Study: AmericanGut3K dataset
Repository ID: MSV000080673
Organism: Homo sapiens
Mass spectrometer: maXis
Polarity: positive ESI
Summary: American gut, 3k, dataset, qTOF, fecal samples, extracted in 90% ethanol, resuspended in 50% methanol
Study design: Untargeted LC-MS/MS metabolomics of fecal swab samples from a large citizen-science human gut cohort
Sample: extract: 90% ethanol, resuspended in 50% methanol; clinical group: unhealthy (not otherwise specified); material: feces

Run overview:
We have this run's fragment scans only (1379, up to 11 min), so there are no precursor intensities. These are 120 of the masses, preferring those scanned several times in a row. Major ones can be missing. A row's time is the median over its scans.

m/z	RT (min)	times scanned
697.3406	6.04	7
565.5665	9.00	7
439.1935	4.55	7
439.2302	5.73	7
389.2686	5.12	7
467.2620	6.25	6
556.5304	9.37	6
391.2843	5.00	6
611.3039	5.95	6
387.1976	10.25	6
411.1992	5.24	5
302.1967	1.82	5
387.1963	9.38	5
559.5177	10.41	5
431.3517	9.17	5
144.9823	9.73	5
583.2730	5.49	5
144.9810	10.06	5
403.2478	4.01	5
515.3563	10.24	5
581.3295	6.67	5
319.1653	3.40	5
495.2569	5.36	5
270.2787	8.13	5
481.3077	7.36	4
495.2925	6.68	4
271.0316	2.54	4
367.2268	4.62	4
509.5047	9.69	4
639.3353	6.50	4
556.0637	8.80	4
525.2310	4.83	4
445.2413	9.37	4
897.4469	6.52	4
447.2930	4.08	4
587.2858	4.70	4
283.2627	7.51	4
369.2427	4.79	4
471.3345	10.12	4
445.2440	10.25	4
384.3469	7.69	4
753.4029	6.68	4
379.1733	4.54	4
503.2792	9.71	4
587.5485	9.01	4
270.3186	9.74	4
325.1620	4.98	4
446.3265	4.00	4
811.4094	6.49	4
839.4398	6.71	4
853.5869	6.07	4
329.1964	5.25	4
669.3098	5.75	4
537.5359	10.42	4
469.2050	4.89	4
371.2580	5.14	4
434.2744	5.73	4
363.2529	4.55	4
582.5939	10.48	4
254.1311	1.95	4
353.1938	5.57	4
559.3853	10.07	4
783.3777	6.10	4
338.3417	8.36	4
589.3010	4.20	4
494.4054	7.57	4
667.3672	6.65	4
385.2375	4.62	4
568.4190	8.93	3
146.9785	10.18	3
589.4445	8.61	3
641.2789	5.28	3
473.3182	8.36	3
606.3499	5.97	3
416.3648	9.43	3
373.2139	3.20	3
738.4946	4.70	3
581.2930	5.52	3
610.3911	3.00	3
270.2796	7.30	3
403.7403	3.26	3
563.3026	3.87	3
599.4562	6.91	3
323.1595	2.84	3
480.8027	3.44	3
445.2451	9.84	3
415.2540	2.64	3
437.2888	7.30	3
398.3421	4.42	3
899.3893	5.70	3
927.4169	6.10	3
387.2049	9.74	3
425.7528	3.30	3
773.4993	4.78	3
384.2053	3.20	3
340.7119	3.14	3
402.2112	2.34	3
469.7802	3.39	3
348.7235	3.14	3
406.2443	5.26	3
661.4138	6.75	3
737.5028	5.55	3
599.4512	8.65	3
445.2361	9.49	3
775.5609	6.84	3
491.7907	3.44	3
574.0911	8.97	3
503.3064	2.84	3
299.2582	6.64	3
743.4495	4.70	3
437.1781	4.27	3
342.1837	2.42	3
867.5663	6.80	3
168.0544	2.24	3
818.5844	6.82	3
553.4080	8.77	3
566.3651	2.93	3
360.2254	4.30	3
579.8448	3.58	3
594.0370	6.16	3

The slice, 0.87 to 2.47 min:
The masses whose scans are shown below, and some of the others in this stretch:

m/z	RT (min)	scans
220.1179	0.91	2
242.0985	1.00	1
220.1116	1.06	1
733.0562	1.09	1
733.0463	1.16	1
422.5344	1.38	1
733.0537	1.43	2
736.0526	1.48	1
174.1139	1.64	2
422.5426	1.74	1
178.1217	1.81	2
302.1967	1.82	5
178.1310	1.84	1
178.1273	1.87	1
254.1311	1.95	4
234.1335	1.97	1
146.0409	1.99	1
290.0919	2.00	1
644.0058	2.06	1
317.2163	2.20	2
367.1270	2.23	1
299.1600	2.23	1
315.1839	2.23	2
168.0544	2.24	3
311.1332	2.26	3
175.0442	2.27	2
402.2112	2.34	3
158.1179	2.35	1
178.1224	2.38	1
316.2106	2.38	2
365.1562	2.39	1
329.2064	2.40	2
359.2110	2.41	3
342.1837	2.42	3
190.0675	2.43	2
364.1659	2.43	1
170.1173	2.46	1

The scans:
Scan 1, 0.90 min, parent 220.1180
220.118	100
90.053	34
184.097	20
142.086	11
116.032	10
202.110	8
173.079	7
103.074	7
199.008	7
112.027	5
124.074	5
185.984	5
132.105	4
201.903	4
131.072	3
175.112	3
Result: Composition C9H18NO5+; not identified further. A better scan would help confirm this.

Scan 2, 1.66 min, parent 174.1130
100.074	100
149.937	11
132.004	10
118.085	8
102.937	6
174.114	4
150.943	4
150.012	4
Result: Tentative composition C8H16NO3+. A better scan would help confirm this. Estimated probability 0.55.
Fragment ions:
  174.114 = precursor
  100.074 = C5H10NO+ (loss of C3H6O2)

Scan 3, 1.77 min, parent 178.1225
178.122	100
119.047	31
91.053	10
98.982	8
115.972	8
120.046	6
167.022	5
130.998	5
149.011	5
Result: Composition C11H16NO+; not identified further.

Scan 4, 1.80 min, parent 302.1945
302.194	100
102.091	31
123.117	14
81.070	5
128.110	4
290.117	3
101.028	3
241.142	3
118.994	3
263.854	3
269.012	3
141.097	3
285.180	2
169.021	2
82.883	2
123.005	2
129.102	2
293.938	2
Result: Ion C15H28NO5+, likely [M+H]+ of C15H27NO5; structure open. A better scan would help confirm this. Estimated probability 0.75.
Ranked candidates for C15H27NO5 [M+H]+:
  15% CC1(C)CC(OC(=O)CCC(=O)O)CC(C)(C)N1CCO
  9% CCON1C(C)(C)CC(OC(=O)CCC(=O)O)CC1(C)C
  3% CC(CC=O)CN(C(=O)OC(C)(C)C)C(=O)OC(C)(C)C
  73% something else
Fragment ions:
  302.194 = precursor
  241.142 = C13H21O4+ (loss of C2H7NO)
  123.117 = C9H15+ (loss of C6H13NO5)
  102.091 = C5H12NO+
  81.070 = C6H9+

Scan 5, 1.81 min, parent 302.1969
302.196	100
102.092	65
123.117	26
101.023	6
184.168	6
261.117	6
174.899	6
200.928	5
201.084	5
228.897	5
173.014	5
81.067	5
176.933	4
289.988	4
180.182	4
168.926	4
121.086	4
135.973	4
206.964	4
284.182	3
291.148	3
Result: Tentative composition C15H28NO5+. Estimated probability 0.87.
Ranked candidates for C15H27NO5 [M+H]+:
  16% CCON1C(C)(C)CC(OC(=O)CCC(=O)O)CC1(C)C
  14% CC1(C)CC(OC(=O)CCC(=O)O)CC(C)(C)N1CCO
  70% something else
Fragment ions:
  302.196 = precursor
  184.168 = C11H22NO+ (loss of C4H6O4)
  123.117 = C9H15+ (loss of C6H13NO5)
  121.086 = C5H13O3+ (loss of C10H15NO2)
  102.092 = C5H12NO+
  101.023 = C4H5O3+

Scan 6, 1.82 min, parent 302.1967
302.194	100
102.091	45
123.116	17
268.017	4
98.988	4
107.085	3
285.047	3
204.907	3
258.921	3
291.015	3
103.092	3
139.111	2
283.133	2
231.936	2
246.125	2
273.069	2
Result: Ion C15H28NO5+, likely [M+H]+ of C15H27NO5; structure open. A better scan would help confirm this. Estimated probability 0.76.
Ranked candidates for C15H27NO5 [M+H]+:
  15% CC1(C)CC(OC(=O)CCC(=O)O)CC(C)(C)N1CCO
  9% CCON1C(C)(C)CC(OC(=O)CCC(=O)O)CC1(C)C
  3% CC(CC=O)CN(C(=O)OC(C)(C)C)C(=O)OC(C)(C)C
  73% something else
Fragment ions:
  302.194 = precursor
  139.111 = C9H15O+ (loss of C6H13NO4)
  123.116 = C9H15+ (loss of C6H13NO5)
  107.085 = C8H11+ (loss of C7H17NO5)
  102.091 = C5H12NO+

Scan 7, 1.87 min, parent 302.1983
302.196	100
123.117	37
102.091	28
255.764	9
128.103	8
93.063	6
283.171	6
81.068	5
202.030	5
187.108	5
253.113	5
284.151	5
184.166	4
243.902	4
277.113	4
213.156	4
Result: Tentative composition C15H28NO5+. A better scan would help confirm this.

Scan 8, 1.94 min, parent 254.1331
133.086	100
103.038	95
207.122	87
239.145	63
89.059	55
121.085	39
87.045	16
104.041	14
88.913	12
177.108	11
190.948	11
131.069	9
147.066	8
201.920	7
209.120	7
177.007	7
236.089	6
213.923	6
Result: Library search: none. Formula: undetermined. Fragments with one fitting formula: 121.085 C5H13O3+, 103.038 C4H7O3+, 89.059 C4H9O2+.

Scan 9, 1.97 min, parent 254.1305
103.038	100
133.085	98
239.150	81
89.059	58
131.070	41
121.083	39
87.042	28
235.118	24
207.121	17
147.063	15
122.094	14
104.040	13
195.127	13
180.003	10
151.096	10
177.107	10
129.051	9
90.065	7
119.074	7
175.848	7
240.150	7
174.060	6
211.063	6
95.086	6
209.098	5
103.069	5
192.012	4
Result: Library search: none. Formula: undetermined. Fragments with one fitting formula: 95.086 C7H11+.

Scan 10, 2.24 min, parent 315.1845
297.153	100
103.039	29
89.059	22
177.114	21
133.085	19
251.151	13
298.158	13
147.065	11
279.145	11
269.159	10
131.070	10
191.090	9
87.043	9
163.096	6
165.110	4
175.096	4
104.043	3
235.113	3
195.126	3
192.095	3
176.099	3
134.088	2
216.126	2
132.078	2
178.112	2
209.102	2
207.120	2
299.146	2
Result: Probably not a sample metabolite as such: magnesium adduct ion, MgC15H31O3S+. Estimated probability 0.50.

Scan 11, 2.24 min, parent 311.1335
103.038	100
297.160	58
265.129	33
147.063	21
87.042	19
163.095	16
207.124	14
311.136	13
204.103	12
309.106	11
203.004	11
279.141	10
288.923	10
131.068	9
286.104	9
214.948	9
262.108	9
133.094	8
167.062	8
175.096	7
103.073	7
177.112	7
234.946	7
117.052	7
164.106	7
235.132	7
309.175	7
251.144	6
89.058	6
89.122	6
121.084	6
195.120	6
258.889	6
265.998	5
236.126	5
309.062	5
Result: Tentative composition C12H23O9+.

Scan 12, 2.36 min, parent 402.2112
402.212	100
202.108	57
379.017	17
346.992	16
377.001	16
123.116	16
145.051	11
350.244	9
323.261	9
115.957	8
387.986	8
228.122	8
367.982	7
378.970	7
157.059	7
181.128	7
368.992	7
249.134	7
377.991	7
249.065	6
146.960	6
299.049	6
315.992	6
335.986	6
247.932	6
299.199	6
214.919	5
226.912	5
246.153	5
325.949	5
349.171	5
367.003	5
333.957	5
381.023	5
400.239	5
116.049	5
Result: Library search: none. Formula: undetermined. Fragments with one fitting formula: 123.116 C9H15+, 116.049 C8H6N+.

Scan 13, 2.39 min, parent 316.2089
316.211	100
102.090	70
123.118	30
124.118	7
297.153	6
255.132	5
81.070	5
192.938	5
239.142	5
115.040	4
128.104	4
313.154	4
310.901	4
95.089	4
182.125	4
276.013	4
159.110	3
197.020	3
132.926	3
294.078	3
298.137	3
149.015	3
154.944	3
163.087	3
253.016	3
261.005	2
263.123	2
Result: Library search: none. Formula: undetermined. Fragments with one fitting formula: 115.040 C5H7O3+, 81.070 C6H9+.

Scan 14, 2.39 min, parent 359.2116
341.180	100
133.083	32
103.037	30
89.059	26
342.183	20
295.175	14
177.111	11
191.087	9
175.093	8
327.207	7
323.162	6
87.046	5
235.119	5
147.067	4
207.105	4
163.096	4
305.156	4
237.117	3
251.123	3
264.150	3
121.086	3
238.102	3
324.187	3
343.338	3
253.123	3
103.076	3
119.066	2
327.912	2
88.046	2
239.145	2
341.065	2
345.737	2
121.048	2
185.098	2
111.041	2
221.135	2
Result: Probably not a sample metabolite as such: magnesium adduct ion, MgC17H35O4S+. Estimated probability 0.81.

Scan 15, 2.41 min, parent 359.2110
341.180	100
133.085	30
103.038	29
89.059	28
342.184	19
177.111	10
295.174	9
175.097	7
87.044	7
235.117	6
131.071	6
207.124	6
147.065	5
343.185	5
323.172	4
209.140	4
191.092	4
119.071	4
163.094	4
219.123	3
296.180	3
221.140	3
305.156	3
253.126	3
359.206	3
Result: Probably not a sample metabolite as such: magnesium adduct ion, MgC17H35O4S+. Estimated probability 0.81.

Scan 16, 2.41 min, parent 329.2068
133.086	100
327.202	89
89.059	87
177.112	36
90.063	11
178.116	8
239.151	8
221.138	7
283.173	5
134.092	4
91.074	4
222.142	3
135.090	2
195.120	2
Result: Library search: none. Formula: undetermined. Fragments with one fitting formula: 133.086 C6H13O3+, 89.059 C4H9O2+.

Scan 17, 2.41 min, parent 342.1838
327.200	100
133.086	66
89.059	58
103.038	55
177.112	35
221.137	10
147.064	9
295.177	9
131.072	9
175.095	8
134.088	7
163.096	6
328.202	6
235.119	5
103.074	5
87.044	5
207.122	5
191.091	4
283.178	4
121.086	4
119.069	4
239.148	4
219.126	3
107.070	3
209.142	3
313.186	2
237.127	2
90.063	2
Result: Probably not a sample metabolite as such: magnesium adduct ion, MgC18H28N3S+. Estimated probability 0.64.

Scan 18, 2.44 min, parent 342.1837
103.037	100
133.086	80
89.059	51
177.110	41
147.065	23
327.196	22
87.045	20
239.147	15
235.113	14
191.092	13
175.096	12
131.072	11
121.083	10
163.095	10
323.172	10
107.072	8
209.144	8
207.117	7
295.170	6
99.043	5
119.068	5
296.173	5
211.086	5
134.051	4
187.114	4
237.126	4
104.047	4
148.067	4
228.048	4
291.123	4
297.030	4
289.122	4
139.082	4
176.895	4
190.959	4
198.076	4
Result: Probably not a sample metabolite as such: magnesium adduct ion, MgC11H30N2O8+. Estimated probability 0.59.

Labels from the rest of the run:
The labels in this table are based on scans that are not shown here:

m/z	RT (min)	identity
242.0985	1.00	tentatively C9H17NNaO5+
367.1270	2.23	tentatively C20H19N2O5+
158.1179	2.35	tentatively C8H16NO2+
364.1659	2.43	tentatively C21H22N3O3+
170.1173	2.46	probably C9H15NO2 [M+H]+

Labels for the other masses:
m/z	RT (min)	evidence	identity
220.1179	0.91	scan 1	probably C9H18NO5+
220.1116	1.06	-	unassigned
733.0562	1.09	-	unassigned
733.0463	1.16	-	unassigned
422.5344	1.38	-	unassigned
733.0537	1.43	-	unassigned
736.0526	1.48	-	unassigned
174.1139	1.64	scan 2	tentatively C8H16NO3+
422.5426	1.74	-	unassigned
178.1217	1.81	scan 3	probably C11H16NO+
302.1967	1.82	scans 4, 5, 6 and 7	probably C15H27NO5 [M+H]+
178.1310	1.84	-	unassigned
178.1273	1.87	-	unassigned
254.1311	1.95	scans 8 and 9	unassigned
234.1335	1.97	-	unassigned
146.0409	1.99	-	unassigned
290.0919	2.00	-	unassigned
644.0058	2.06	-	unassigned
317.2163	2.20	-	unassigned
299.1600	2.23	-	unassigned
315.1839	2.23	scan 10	probably a magnesium adduct ion, in a PEG-type series, so probably a contaminant
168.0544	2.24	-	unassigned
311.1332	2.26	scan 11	tentatively C12H23O9+
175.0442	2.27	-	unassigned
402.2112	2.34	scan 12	unassigned
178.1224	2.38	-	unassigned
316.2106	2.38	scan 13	unassigned
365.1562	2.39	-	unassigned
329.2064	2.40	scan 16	unassigned
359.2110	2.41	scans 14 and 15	probably a magnesium adduct ion, in a PEG-type series, so probably a contaminant
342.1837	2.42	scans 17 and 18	probably a magnesium adduct ion
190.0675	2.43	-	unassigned